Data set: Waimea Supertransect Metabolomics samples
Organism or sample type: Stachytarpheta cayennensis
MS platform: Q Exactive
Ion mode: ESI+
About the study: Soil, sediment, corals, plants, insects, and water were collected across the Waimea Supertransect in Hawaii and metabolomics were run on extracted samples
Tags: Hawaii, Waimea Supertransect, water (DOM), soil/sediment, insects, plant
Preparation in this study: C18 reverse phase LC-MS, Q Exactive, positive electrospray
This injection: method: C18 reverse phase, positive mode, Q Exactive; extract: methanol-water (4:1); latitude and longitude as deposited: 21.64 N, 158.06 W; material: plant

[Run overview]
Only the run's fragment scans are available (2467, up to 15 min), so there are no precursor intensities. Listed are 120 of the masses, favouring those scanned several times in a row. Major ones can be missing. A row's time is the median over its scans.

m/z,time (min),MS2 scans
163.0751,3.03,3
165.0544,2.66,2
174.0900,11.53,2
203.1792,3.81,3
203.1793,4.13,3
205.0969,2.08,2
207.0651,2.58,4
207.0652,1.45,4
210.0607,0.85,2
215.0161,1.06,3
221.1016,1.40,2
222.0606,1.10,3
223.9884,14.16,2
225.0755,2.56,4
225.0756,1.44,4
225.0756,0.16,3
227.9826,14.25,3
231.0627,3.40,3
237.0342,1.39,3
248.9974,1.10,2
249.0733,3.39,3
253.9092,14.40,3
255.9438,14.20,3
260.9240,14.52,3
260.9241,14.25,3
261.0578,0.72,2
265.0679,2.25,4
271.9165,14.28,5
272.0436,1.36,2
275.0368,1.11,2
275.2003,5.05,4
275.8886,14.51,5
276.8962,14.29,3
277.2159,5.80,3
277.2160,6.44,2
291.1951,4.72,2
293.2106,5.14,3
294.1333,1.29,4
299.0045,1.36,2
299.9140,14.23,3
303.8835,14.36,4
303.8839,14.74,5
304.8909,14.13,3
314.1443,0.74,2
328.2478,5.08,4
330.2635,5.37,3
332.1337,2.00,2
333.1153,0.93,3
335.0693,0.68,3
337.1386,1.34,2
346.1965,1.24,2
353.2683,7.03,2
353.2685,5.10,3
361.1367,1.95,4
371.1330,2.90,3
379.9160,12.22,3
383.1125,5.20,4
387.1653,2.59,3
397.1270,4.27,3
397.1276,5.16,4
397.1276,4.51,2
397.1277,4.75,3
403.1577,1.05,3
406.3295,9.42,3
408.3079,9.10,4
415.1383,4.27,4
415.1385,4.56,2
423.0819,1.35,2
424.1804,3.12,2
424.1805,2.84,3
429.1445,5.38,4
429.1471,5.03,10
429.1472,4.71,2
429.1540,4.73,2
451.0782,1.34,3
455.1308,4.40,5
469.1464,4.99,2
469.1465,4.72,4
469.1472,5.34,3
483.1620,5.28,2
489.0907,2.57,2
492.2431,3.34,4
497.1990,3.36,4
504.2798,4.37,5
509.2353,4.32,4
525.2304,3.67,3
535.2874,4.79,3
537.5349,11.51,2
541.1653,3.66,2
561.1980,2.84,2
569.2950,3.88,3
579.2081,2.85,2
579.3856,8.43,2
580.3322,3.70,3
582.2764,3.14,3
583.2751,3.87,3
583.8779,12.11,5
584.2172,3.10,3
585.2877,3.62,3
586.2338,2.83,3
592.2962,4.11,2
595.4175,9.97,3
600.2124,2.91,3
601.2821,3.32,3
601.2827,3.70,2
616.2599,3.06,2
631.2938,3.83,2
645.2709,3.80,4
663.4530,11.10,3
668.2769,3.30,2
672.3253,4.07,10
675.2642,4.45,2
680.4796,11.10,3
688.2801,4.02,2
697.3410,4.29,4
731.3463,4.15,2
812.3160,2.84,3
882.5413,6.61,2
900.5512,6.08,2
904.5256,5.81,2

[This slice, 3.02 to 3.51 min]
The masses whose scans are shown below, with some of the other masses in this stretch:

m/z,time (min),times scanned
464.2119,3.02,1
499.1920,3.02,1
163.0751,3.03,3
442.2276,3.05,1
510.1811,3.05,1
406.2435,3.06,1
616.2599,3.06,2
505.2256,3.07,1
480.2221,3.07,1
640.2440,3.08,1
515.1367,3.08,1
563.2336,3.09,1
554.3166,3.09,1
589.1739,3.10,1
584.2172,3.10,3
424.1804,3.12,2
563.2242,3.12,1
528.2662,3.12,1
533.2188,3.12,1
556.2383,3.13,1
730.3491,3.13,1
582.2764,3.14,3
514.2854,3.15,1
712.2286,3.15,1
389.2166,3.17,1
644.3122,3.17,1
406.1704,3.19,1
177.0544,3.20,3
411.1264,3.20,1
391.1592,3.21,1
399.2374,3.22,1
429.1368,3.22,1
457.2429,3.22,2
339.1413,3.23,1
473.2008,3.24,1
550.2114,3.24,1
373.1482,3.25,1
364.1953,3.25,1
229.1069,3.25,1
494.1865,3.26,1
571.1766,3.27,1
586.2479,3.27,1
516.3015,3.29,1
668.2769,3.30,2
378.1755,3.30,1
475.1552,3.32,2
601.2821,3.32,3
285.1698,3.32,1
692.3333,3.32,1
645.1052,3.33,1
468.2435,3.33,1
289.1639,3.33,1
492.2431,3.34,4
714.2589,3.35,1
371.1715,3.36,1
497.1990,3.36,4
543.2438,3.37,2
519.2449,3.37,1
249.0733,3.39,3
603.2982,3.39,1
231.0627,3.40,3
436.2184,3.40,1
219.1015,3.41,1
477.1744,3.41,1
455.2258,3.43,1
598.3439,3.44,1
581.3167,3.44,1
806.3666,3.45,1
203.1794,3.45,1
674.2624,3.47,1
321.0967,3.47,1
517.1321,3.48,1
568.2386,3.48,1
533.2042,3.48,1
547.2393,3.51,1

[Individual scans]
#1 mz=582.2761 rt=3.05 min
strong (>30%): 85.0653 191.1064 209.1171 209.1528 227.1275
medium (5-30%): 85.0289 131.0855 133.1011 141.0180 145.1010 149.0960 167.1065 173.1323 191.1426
Ion C25H44NO14+, likely [M+NH4]+ of C25H40O14; structure open. A better scan would help confirm this. (p = 0.74).
Peak assignments:
  85.0289: C4H5O2+
  85.0653: C5H9O+
  131.0855: C10H11+
  133.1011: C10H13+
  141.0180: C6H5O4+
  145.1010: C11H13+
  149.0960: C10H13O+
  167.1065: C10H15O2+
  173.1323: C13H17+
  191.1064: C12H15O2+
  191.1426: C13H19O+
  209.1171: C12H17O3+
  209.1528: C13H21O2+
  227.1275: C12H19O4+

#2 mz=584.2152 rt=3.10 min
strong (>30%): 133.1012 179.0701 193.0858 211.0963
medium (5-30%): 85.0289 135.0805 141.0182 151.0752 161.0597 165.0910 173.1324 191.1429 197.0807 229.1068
Ion C23H38NO16+, likely [M+NH4]+ of C23H34O16; structure open. (p = 0.99).
Peak assignments:
  85.0289: C4H5O2+
  133.1012: C10H13+
  135.0805: C9H11O+
  141.0182: C6H5O4+
  151.0752: C9H11O2+
  161.0597: C10H9O2+
  165.0910: C10H13O2+
  173.1324: C13H17+
  179.0701: C10H11O3+
  191.1429: C13H19O+
  193.0858: C11H13O3+
  197.0807: C10H13O4+
  211.0963: C11H15O4+
  229.1068: C11H17O5+

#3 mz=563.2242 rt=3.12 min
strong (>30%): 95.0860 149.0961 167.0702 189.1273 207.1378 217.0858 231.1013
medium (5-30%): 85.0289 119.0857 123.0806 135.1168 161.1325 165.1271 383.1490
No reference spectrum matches. Candidate ion formulas, none certain: C25H40O12P+ 0.37; C30H36NaO9+ 0.22. Small ions: 165.1271 C11H17O+, 161.1325 C12H17+, 149.0961 C10H13O+, 135.1168 C10H15+, 123.0806 C8H11O+, 119.0857 C9H11+, 95.0860 C7H11+, 85.0289 C4H5O2+.

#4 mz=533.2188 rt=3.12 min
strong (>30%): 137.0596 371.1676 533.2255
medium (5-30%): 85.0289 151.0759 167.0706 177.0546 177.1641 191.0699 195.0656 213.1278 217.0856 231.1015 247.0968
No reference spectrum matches. No formula scored well. Losses from the precursor: C6H10O5 to 371.1676. Small ions: 167.0706 C9H11O3+, 151.0759 C9H11O2+, 85.0289 C4H5O2+.

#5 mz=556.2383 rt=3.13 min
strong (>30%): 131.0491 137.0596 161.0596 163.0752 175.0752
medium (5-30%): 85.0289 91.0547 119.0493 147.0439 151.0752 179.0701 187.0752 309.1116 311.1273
[M+NH4]+ of C26H34O12; a weak lead is COc1cc(C(OC2OC(CO)C(O)C(O)C2O)C(CO)Oc2ccc(C=CCO)cc2OC)ccc1O or something close to it. (p = 0.53).
Peak assignments:
  85.0289: C4H5O2+
  91.0547: C7H7+
  119.0493: C8H7O+
  131.0491: C9H7O+
  137.0596: C8H9O2+
  147.0439: C9H7O2+
  151.0752: C9H11O2+
  161.0596: C10H9O2+
  163.0752: C10H11O2+
  175.0752: C11H11O2+
  179.0701: C10H11O3+
  187.0752: C12H11O2+

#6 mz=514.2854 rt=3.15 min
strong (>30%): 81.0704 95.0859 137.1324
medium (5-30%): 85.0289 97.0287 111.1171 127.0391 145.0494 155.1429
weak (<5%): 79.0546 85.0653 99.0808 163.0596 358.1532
Ion C22H44NO12+, likely [M+NH4]+ of C22H40O12; structure open. (p = 0.98).
Peak assignments:
  81.0704: C6H9+
  85.0289: C4H5O2+
  95.0859: C7H11+
  97.0287: C5H5O2+
  99.0808: C6H11O+
  111.1171: C8H15+
  127.0391: C6H7O3+
  137.1324: C10H17+
  145.0494: C6H9O4+
  155.1429: C10H19O+

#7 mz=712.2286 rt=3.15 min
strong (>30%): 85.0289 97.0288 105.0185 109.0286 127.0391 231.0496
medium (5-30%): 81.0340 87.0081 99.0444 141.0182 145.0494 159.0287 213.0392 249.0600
Ion C28H42NO20+, likely [M+NH4]+ of C28H38O20; structure open. (p = 0.88).
Peak assignments:
  81.0340: C5H5O+
  85.0289: C4H5O2+
  87.0081: C3H3O3+
  97.0288: C5H5O2+
  99.0444: C5H7O2+
  105.0185: C3H5O4+
  109.0286: C6H5O2+
  127.0391: C6H7O3+
  141.0182: C6H5O4+
  145.0494: C6H9O4+
  159.0287: C6H7O5+
  213.0392: C9H9O6+
  231.0496: C9H11O7+
  249.0600: C9H13O8+

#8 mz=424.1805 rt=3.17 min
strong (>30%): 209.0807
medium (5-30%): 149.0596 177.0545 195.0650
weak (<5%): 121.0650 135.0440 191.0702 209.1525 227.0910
Ion C17H30NO11+, likely [M+NH4]+ of C17H26O11; structure open. (p = 0.99). Class: Prenol lipids.
Peak assignments:
  149.0596: C9H9O2+
  177.0545: C10H9O3+
  195.0650: C10H11O4+
  209.0807: C11H13O4+
Chance of each structure for C17H26O11 [M+NH4]+:
  Ipolamiide, COC(=O)C1=COC(OC2OC(CO)C(O)C(O)C2O)C2C(C)(O)CCC12O (0.29)
  5,9-epi-penstemoside, COC(=O)C1=COC(OC2OC(CO)C(O)C(O)C2O)C2C(C)CC(O)C12O (0.06)
  Shanzhiside methyl ester, COC(=O)C1=COC(OC2OC(CO)C(O)C(O)C2O)C2C1C(O)CC2(C)O (0.06)
  something else (0.59)

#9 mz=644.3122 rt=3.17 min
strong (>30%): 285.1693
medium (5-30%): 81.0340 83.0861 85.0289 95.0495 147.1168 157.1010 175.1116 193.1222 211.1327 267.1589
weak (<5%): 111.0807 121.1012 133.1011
Ion C27H50NO16+, likely [M+NH4]+ of C27H46O16; structure open. (p = 0.99).
Peak assignments:
  81.0340: C5H5O+
  83.0861: C6H11+
  85.0289: C4H5O2+
  95.0495: C6H7O+
  147.1168: C11H15+
  157.1010: C12H13+
  175.1116: C12H15O+
  193.1222: C12H17O2+
  211.1327: C12H19O3+
  267.1589: C15H23O4+
  285.1693: C15H25O5+

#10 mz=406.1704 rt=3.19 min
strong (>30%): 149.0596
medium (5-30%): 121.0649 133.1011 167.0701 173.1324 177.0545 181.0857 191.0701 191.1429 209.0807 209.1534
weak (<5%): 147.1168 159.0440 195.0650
[M+NH4]+ of C17H24O10. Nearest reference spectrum Geniposide, COC(=O)C1=COC(OC2OC(CO)C(O)C(O)C2O)C2C(CO)=CCC12; the fit is partial, so an isomer is as likely.
Peak assignments:
  121.0649: C8H9O+
  149.0596: C9H9O2+
  159.0440: C10H7O2+
  167.0701: C9H11O3+
  177.0545: C10H9O3+
  181.0857: C10H13O3+
  191.0701: C11H11O3+
  195.0650: C10H11O4+
  209.0807: C11H13O4+

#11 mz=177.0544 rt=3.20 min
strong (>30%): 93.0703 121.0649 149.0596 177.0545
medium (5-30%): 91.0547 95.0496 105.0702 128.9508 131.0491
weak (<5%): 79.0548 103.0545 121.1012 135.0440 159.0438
The ion is C10H9O3+. (p = 1.00).
Peak assignments:
  91.0547: C7H7+ (C3H2O3 lost)
  93.0703: C7H9+ (C3O3 lost)
  95.0496: C6H7O+ (C4H2O2 lost)
  103.0545: C8H7+ (C2H2O3 lost)
  105.0702: C8H9+ (C2O3 lost)
  121.0649: C8H9O+ (C2O2 lost)
  131.0491: C9H7O+ (CH2O2 lost)
  149.0596: C9H9O2+ (CO lost)
  177.0545: precursor

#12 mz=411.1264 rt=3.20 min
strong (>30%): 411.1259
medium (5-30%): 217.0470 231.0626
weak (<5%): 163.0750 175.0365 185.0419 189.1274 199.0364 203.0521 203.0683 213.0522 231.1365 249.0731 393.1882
Comes out with scan 10, and the two masses fit one molecule, C17H24O10, as [M+NH4]+ there and [M+Na]+ here. So this ion is probably C17H24NaO10+.
Peak assignments:
  163.0750: C10H11O2+
  175.0365: C8H8NaO3+
  185.0419: C6H10NaO5+
  189.1274: C13H17O+
  199.0364: C10H8NaO3+
  203.0521: C6H12NaO6+
  203.0683: C10H12NaO3+
  213.0522: C11H10NaO3+
  217.0470: C10H10NaO4+
  231.0626: C11H12NaO4+
  231.1365: C13H20NaO2+
  249.0731: C11H14NaO5+
  411.1259: precursor
Chance of each structure for C17H24O10 [M+Na]+:
  Geniposide, COC(=O)C1=COC(OC2OC(CO)C(O)C(O)C2O)C2C(CO)=CCC12 (0.31)
  7,8-Dehydropenstemonoside, COC(=O)C1=COC(OC2OC(CO)C(O)C(O)C2O)C2C(C)=CC(O)C12 (0.05)
  something else (0.64)

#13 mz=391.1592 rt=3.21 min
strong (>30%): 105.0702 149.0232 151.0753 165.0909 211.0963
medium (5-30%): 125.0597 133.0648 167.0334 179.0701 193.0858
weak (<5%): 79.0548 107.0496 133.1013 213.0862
Ion C17H27O10+, likely [M+H]+ of C17H26O10; structure open. (p = 0.96). Class: Prenol lipids.
Peak assignments:
  105.0702: C8H9+
  125.0597: C7H9O2+
  133.0648: C9H9O+
  149.0232: C8H5O3+
  151.0753: C9H11O2+
  165.0909: C10H13O2+
  167.0334: C8H7O4+
  179.0701: C10H11O3+
  193.0858: C11H13O3+
  211.0963: C11H15O4+
Chance of each structure for C17H26O10 [M+H]+:
  Mussaenoside, COC(=O)C1=COC(OC2OC(CO)C(O)C(O)C2O)C2C1CCC2(C)O (0.17)
  COC(=O)C1COC(OC2OC(CO)C(O)C(O)C2O)C2C(CO)=CCC12 (0.08)
  COC(=O)C1COC(=O)C2C(C)CC(OC3OC(CO)C(O)C(O)C3O)C12 (0.05)
  COC(=O)C1=COC(OCC2OC(O)C(O)C(O)C2O)C2C1CCC2(C)O (0.05)
  something else (0.65)

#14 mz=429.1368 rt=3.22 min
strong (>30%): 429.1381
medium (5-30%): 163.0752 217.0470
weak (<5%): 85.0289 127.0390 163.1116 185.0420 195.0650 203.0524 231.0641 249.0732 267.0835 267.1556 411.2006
Ion C17H26NaO11+, likely [M+Na]+ of C17H26O11; structure open. (p = 0.98).
Peak assignments:
  85.0289: C4H5O2+
  127.0390: C6H7O3+
  163.0752: C10H11O2+
  163.1116: C11H15O+
  185.0420: C6H10NaO5+
  195.0650: C10H11O4+
  203.0524: C6H12NaO6+
  217.0470: C10H10NaO4+
  249.0732: C11H14NaO5+
  267.0835: C11H16NaO6+
  429.1381: precursor

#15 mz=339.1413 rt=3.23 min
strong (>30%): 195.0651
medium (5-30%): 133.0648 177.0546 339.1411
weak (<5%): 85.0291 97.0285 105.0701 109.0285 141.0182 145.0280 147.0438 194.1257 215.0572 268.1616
Tentative composition C15H24NaO7+. A better scan would help confirm this. (p = 0.73).
Peak assignments:
  105.0701: C8H9+
  133.0648: C9H9O+
  177.0546: C10H9O3+
  195.0651: C10H11O4+
  339.1411: precursor

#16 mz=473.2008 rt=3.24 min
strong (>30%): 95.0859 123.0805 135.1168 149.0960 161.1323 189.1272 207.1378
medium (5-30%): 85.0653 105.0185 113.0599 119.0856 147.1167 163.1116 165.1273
Ion C22H33O11+, likely [M+H]+ of C22H32O11; structure open. (p = 0.91).
Peak assignments:
  85.0653: C5H9O+
  95.0859: C7H11+
  105.0185: C3H5O4+
  113.0599: C6H9O2+
  119.0856: C9H11+
  123.0805: C8H11O+
  135.1168: C10H15+
  147.1167: C11H15+
  149.0960: C10H13O+
  161.1323: C12H17+
  163.1116: C11H15O+
  165.1273: C11H17O+
  189.1272: C13H17O+
  207.1378: C13H19O2+

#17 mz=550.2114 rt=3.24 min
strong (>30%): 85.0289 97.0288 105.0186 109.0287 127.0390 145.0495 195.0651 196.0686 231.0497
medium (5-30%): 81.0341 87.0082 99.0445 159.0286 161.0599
Ion C23H36NO14+, likely [M+NH4]+ of C23H32O14; structure open. (p = 0.97).
Peak assignments:
  81.0341: C5H5O+
  85.0289: C4H5O2+
  87.0082: C3H3O3+
  97.0288: C5H5O2+
  99.0445: C5H7O2+
  105.0186: C3H5O4+
  109.0287: C6H5O2+
  127.0390: C6H7O3+
  145.0495: C6H9O4+
  159.0286: C6H7O5+
  161.0599: C10H9O2+
  195.0651: C10H11O4+
  231.0497: C9H11O7+

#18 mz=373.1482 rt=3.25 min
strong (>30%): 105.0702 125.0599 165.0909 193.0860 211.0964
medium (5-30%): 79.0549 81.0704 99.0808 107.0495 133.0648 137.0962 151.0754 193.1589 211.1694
Appears at about the same time as scan 13, and the two masses fit one molecule, C17H26O10, as [M+H]+ there and [M+H-H2O]+ here. So this ion is probably C17H25O9+.
Peak assignments:
  79.0549: C6H7+
  81.0704: C6H9+
  99.0808: C6H11O+
  105.0702: C8H9+
  107.0495: C7H7O+
  125.0599: C7H9O2+
  133.0648: C9H9O+
  137.0962: C9H13O+
  151.0754: C9H11O2+
  165.0909: C10H13O2+
  193.0860: C11H13O3+
  193.1589: C13H21O+
  211.0964: C11H15O4+
  211.1694: C13H23O2+

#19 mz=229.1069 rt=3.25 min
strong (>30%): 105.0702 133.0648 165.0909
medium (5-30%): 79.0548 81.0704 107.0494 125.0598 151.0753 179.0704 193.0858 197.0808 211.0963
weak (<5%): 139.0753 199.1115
Ion C11H17O5+, likely [M+H]+ of C11H16O5; structure open. (p = 0.98).
Peak assignments:
  79.0548: C6H7+
  81.0704: C6H9+
  105.0702: C8H9+
  107.0494: C7H7O+
  125.0598: C7H9O2+
  133.0648: C9H9O+
  151.0753: C9H11O2+ (C2H6O3 lost)
  165.0909: C10H13O2+ (CH2O2 + H2O lost)
  179.0704: C10H11O3+
  193.0858: C11H13O3+ (2 H2O lost)
  197.0808: C10H13O4+ (CH4O lost)
  211.0963: C11H15O4+ (H2O lost)
Chance of each structure for C11H16O5 [M+H]+:
  COC(=O)C1C(O)CCC2C(C)OC(=O)C21 (0.08)
  COC(=O)C1COC(=O)C2C(C)C(O)CC12 (0.04)
  something else (0.88)

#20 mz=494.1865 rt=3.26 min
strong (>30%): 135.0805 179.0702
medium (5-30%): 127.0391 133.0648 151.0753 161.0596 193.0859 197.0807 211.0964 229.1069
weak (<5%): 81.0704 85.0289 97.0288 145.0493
Ion C20H32NO13+, likely [M+NH4]+ of C20H28O13; structure open. (p = 0.99). Class: Prenol lipids.
Peak assignments:
  127.0391: C6H7O3+
  133.0648: C9H9O+
  135.0805: C9H11O+
  151.0753: C9H11O2+
  161.0596: C10H9O2+
  179.0702: C10H11O3+
  193.0859: C11H13O3+
  197.0807: C10H13O4+
  211.0964: C11H15O4+
  229.1069: C11H17O5+

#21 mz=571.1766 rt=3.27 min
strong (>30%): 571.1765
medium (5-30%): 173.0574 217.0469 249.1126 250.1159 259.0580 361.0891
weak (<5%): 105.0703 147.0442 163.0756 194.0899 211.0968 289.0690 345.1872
Ion C27H32NaO12+, likely [M+Na]+ of C27H32O12; structure open. (p = 0.75).
Peak assignments:
  105.0703: C8H9+
  147.0442: C9H7O2+
  163.0756: C10H11O2+
  173.0574: C9H10NaO2+
  211.0968: C11H15O4+
  217.0469: C10H10NaO4+
  249.1126: C14H17O4+
  259.0580: C12H12NaO5+
  289.0690: C13H14NaO6+
  361.0891: C16H18NaO8+
  571.1765: precursor
Chance of each structure for C27H32O12 [M+Na]+:
  COc1cc(C=CC(=O)OCC2OC(Oc3c(OC)cc(C=CCO)cc3OC)C(O)C(O)C2O)ccc1O (in silico) (0.07)
  COc1cc(C=CC(=O)O)ccc1OCC1OC(Oc2c(OC)cc(C=CCO)cc2OC)C(O)C(O)C1O (in silico) (0.04)
  something else (0.89)

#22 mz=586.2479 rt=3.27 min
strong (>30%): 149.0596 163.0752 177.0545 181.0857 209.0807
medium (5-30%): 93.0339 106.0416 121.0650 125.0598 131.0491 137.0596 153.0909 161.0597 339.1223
[M+NH4]+ of C27H36O13; a weak lead is Citrusin B, COc1cc(C(O)C(CO)Oc2c(OC)cc(C=CCO)cc2OC)ccc1OC1OC(CO)C(O)C(O)C1O or something close to it. (p = 0.52).
Peak assignments:
  93.0339: C6H5O+
  106.0416: C7H6O+•
  121.0650: C8H9O+
  125.0598: C7H9O2+
  131.0491: C9H7O+
  137.0596: C8H9O2+
  149.0596: C9H9O2+
  153.0909: C9H13O2+
  161.0597: C10H9O2+
  163.0752: C10H11O2+
  177.0545: C10H9O3+
  181.0857: C10H13O3+
  209.0807: C11H13O4+
Chance of each structure for C27H36O13 [M+NH4]+:
  Citrusin B, COc1cc(C(O)C(CO)Oc2c(OC)cc(C=CCO)cc2OC)ccc1OC1OC(CO)C(O)C(O)C1O (0.29)
  Guaiacylglycerol beta-sinapyl ether 7-O-glucoside, COc1cc(C(OC2OC(CO)C(O)C(O)C2O)C(CO)Oc2c(OC)cc(C=CCO)cc2OC)ccc1O (0.11)
  COc1cc(C(O)C(CO)Oc2c(OC)cc(C=CCOC3OC(CO)C(O)C(O)C3O)cc2OC)ccc1O (0.03)
  something else (0.57)

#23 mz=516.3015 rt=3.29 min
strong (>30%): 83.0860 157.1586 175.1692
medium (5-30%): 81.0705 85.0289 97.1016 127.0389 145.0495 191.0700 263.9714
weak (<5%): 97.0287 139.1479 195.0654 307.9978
Ion C22H46NO12+, likely [M+NH4]+ of C22H42O12; structure open. (p = 0.97). Class: Fatty Acyls.
Peak assignments:
  81.0705: C6H9+
  83.0860: C6H11+
  85.0289: C4H5O2+
  97.0287: C5H5O2+
  97.1016: C7H13+
  127.0389: C6H7O3+
  145.0495: C6H9O4+
  157.1586: C10H21O+
  175.1692: C10H23O2+
  191.0700: C11H11O3+
  195.0654: C10H11O4+

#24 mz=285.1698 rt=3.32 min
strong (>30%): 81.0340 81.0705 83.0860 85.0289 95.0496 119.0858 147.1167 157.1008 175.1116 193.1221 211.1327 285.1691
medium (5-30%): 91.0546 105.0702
Ion C15H25O5+, likely [M+H]+ of C15H24O5; structure open. (p = 0.72). Class: Fatty Acyls.
Peak assignments:
  81.0340: C5H5O+
  81.0705: C6H9+
  83.0860: C6H11+
  85.0289: C4H5O2+
  91.0546: C7H7+
  95.0496: C6H7O+
  105.0702: C8H9+
  119.0858: C9H11+
  147.1167: C11H15+
  157.1008: C12H13+
  175.1116: C12H15O+
  193.1221: C12H17O2+ (C3H8O3 lost)
  211.1327: C12H19O3+ (C3H6O2 lost)
  285.1691: precursor
Chance of each structure for C15H24O5 [M+H]+:
  O=C(CCCCCCCc1ccco1)OCC(O)CO (in silico) (0.11)
  CCC=CCC1C(=O)CCC1CC(=O)OCC(O)CO (0.10)
  something else (0.79)

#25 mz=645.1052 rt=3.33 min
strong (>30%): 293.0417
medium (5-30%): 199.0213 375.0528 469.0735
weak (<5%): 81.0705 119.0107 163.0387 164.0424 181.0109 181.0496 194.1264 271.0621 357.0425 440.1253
[M+Na]+ of C27H26O17; a weak lead is O=C(O)C1OC(Oc2cc3oc(-c4ccccc4)cc(=O)c3c(O)c2OC2OC(C(=O)O)C(O)C(O)C2O)C(O)C(O)C1O or something close to it. (p = 0.50).
Peak assignments:
  119.0107: C5H4NaO2+
  163.0387: C9H7O3+
  181.0109: C6H6NaO5+
  199.0213: C6H8NaO6+
  293.0417: C15H10NaO5+
  375.0528: C12H16NaO12+
  469.0735: C21H18NaO11+

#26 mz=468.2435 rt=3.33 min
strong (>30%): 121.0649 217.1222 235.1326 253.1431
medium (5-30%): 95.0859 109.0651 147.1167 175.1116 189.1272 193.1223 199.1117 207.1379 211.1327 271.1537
Ion C20H38NO11+, likely [M+NH4]+ of C20H34O11; structure open. (p = 0.99).
Peak assignments:
  95.0859: C7H11+
  109.0651: C7H9O+
  121.0649: C8H9O+
  147.1167: C11H15+
  175.1116: C12H15O+
  189.1272: C13H17O+
  193.1223: C12H17O2+
  199.1117: C14H15O+
  207.1379: C13H19O2+
  211.1327: C12H19O3+
  217.1222: C14H17O2+
  235.1326: C14H19O3+
  253.1431: C14H21O4+
  271.1537: C14H23O5+

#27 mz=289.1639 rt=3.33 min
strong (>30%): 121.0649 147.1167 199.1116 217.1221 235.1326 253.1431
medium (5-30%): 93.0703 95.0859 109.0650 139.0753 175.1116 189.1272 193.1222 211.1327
Ion C14H25O6+, likely [M+H]+ of C14H24O6; structure open. (p = 0.99).
Peak assignments:
  93.0703: C7H9+
  95.0859: C7H11+
  109.0650: C7H9O+
  121.0649: C8H9O+
  139.0753: C8H11O2+
  147.1167: C11H15+
  175.1116: C12H15O+
  189.1272: C13H17O+
  193.1222: C12H17O2+
  199.1116: C14H15O+
  211.1327: C12H19O3+ (C2H6O3 lost)
  217.1221: C14H17O2+
  235.1326: C14H19O3+ (3 H2O lost)
  253.1431: C14H21O4+ (2 H2O lost)
Chance of each structure for C14H24O6 [M+H]+:
  3,10-dihydroxy-4,9-dimethyldodec-6-enedioic acid, CC(CC=CCC(C)C(O)CC(=O)O)C(O)CC(=O)O (0.30)
  something else (0.70)

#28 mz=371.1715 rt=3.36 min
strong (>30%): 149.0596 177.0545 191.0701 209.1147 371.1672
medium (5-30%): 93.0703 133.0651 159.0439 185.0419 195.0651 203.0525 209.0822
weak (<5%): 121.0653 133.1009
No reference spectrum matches. No formula scored well. Small ions: 133.1009 C10H13+, 121.0653 C8H9O+, 93.0703 C7H9+.

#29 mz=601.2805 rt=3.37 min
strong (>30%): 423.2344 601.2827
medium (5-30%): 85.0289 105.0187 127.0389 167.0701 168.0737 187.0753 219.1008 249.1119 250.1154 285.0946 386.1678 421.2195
Tentative composition C27H46NaO13+. A better scan would help confirm this. (p = 0.73).
Peak assignments:
  85.0289: C4H5O2+
  105.0187: C3H5O4+
  127.0389: C6H7O3+
  167.0701: C9H11O3+
  187.0753: C12H11O2+
  219.1008: C13H15O3+
  249.1119: C14H17O4+
  285.0946: C11H18NaO7+
  421.2195: C21H34NaO7+
  423.2344: C21H36NaO7+
  601.2827: precursor

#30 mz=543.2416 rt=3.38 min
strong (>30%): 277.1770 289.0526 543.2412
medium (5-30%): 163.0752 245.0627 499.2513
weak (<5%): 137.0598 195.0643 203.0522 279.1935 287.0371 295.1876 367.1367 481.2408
Ion C24H40NaO12+, likely [M+Na]+ of C24H40O12; structure open. (p = 0.93).
Peak assignments:
  163.0752: C10H11O2+
  245.0627: C8H14NaO7+
  277.1770: C15H26NaO3+
  289.0526: C9H14NaO9+
  499.2513: C23H40NaO10+ (CO2 lost)
  543.2412: precursor

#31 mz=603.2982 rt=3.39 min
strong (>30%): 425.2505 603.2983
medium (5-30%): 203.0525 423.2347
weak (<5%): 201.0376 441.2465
Ion C27H48NaO13+, likely [M+Na]+ of C27H48O13; structure open. (p = 0.98).
Peak assignments:
  203.0525: C6H12NaO6+
  423.2347: C21H36NaO7+
  425.2505: C21H38NaO7+
  603.2983: precursor
Chance of each structure for C27H48O13 [M+Na]+:
  C=CC(C)(CCC=C(C)CCC(OC1OC(CO)C(O)C(O)C1O)C(C)(C)O)OC1OC(CO)C(O)C(O)C1O (in silico) (0.13)
  C=CC(C)(CCC=C(C)CCC(O)C(C)(C)OC1OC(CO)C(O)C(O)C1O)OC1OC(CO)C(O)C(O)C1O (in silico) (0.05)
  something else (0.82)

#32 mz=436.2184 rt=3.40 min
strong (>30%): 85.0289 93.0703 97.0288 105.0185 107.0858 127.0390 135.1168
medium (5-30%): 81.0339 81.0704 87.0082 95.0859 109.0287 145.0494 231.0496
Ion C19H34NO10+, likely [M+NH4]+ of C19H30O10; structure open. (p = 0.99).
Peak assignments:
  81.0339: C5H5O+
  81.0704: C6H9+
  85.0289: C4H5O2+
  87.0082: C3H3O3+
  93.0703: C7H9+
  95.0859: C7H11+
  97.0288: C5H5O2+
  105.0185: C3H5O4+
  107.0858: C8H11+
  109.0287: C6H5O2+
  127.0390: C6H7O3+
  135.1168: C10H15+
  145.0494: C6H9O4+
  231.0496: C9H11O7+
Chance of each structure for C19H30O10 [M+NH4]+:
  CC(C)C1=CC(OC2OC(COC(=O)CC(=O)O)C(O)C(O)C2O)C(C)(O)CC1 (0.11)
  CC(C)C1=C(OC2OC(COC(=O)CC(=O)O)C(O)C(O)C2O)CC(C)(O)CC1 (0.04)
  something else (0.85)

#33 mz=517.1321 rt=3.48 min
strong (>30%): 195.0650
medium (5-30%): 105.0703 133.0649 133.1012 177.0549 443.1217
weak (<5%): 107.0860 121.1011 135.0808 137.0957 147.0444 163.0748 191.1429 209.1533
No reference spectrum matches. Candidate ion formulas, none certain: C25H25O12+ 0.43. Small ions: 133.1012 C10H13+, 105.0703 C8H9+.

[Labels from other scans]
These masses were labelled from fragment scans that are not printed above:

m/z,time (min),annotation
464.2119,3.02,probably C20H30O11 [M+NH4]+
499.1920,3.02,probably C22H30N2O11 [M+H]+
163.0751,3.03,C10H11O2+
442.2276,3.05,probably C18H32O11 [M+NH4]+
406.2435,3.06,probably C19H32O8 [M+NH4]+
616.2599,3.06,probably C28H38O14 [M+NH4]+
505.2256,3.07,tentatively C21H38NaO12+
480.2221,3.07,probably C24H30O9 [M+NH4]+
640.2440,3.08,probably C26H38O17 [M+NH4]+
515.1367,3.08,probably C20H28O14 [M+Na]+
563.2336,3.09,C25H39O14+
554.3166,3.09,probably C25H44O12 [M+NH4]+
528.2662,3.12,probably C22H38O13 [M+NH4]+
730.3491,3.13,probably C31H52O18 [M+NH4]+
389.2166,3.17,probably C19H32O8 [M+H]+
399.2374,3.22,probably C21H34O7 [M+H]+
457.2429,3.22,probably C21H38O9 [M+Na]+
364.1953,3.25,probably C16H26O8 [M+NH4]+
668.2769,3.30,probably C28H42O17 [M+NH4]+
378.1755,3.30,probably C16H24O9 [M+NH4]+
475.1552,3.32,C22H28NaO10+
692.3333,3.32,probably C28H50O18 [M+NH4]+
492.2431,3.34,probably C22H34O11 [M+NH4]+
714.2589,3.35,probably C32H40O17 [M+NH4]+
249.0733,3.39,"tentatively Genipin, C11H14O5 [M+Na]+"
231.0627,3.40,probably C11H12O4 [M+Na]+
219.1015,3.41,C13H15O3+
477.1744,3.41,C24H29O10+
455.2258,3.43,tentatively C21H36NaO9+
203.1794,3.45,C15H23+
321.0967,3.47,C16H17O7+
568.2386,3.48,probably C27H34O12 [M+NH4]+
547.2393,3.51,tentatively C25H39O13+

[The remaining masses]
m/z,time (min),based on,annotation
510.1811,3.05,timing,probably [M+NH4]+ of the molecule that gives 515.1367 (C20H28O14)
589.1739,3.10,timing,probably [M+Na]+ of the molecule that gives 584.2172 (C23H34O16)
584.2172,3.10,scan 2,probably C23H34O16 [M+NH4]+
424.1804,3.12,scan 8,probably C17H26O11 [M+NH4]+
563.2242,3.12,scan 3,unlabelled
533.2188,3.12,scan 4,unlabelled
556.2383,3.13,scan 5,"tentatively COc1cc(C(OC2OC(CO)C(O)C(O)C2O)C(CO)Oc2ccc(C=CCO)cc2OC)ccc1O or an isomer, C26H34O12 [M+NH4]+"
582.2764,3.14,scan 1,probably C25H40O14 [M+NH4]+
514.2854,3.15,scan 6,probably C22H40O12 [M+NH4]+
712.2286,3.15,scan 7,probably C28H38O20 [M+NH4]+
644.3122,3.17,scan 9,probably C27H46O16 [M+NH4]+
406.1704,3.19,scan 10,"tentatively Geniposide or an isomer, C17H24O10 [M+NH4]+"
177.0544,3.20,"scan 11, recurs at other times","C10H9O3+ (perhaps background, or a peak's tail)"
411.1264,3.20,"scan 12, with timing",probably [M+Na]+ of the molecule that gives 406.1704 (tentatively Geniposide or an isomer)
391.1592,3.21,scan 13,probably C17H26O10 [M+H]+
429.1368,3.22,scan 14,probably C17H26O11 [M+Na]+
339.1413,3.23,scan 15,tentatively C15H24NaO7+
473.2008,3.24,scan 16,probably C22H32O11 [M+H]+
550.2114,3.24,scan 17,probably C23H32O14 [M+NH4]+
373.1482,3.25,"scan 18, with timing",probably [M+H-H2O]+ of the molecule that gives 391.1592 (C17H26O10)
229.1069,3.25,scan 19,probably C11H16O5 [M+H]+
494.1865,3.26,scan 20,probably C20H28O13 [M+NH4]+
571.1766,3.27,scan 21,probably C27H32O12 [M+Na]+
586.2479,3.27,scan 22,"tentatively Citrusin B or an isomer, C27H36O13 [M+NH4]+"
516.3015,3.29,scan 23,probably C22H42O12 [M+NH4]+
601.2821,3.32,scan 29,tentatively C27H46NaO13+
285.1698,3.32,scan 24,probably C15H24O5 [M+H]+
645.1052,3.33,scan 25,"tentatively O=C(O)C1OC(Oc2cc3oc(-c4ccccc4)cc(=O)c3c(O)c2OC2OC(C(=O)O)C(O)C(O)C2O)C(O)C(O)C1O or an isomer, C27H26O17 [M+Na]+"
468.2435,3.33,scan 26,probably C20H34O11 [M+NH4]+
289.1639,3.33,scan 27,probably C14H24O6 [M+H]+
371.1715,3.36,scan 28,unlabelled
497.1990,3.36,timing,probably [M+Na]+ of the molecule that gives 492.2431 (C22H34O11)
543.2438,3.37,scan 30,probably C24H40O12 [M+Na]+
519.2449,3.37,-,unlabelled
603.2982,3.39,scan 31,probably C27H48O13 [M+Na]+
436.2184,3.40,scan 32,probably C19H30O10 [M+NH4]+
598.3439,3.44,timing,probably [M+NH4]+ of the molecule that gives 603.2982 (C27H48O13)
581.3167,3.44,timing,probably [M+H]+ of the molecule that gives 603.2982 (C27H48O13)
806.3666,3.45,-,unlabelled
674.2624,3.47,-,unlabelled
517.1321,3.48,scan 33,unlabelled
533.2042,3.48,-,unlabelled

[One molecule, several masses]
- At 3.08 min, 2 masses probably come from one molecule, C20H28O14: 515.1367 [M+Na]+ and 510.1811 [M+NH4]+.
- At 3.10 min, 2 masses probably come from one molecule, C23H34O16: 584.2172 [M+NH4]+ and 589.1739 [M+Na]+.
- At 3.19 min, 2 masses probably come from one molecule, tentatively Geniposide or an isomer (C17H24O10): 406.1704 [M+NH4]+ and 411.1264 [M+Na]+.
- At 3.21 min, 2 masses probably come from one molecule, C17H26O10: 391.1592 [M+H]+ and 373.1482 [M+H-H2O]+.
- At 3.34 min, 2 masses probably come from one molecule, C22H34O11: 492.2431 [M+NH4]+ and 497.1990 [M+Na]+.
- At 3.39 min, 3 masses probably come from one molecule, C27H48O13: 603.2982 [M+Na]+, 581.3167 [M+H]+ and 598.3439 [M+NH4]+.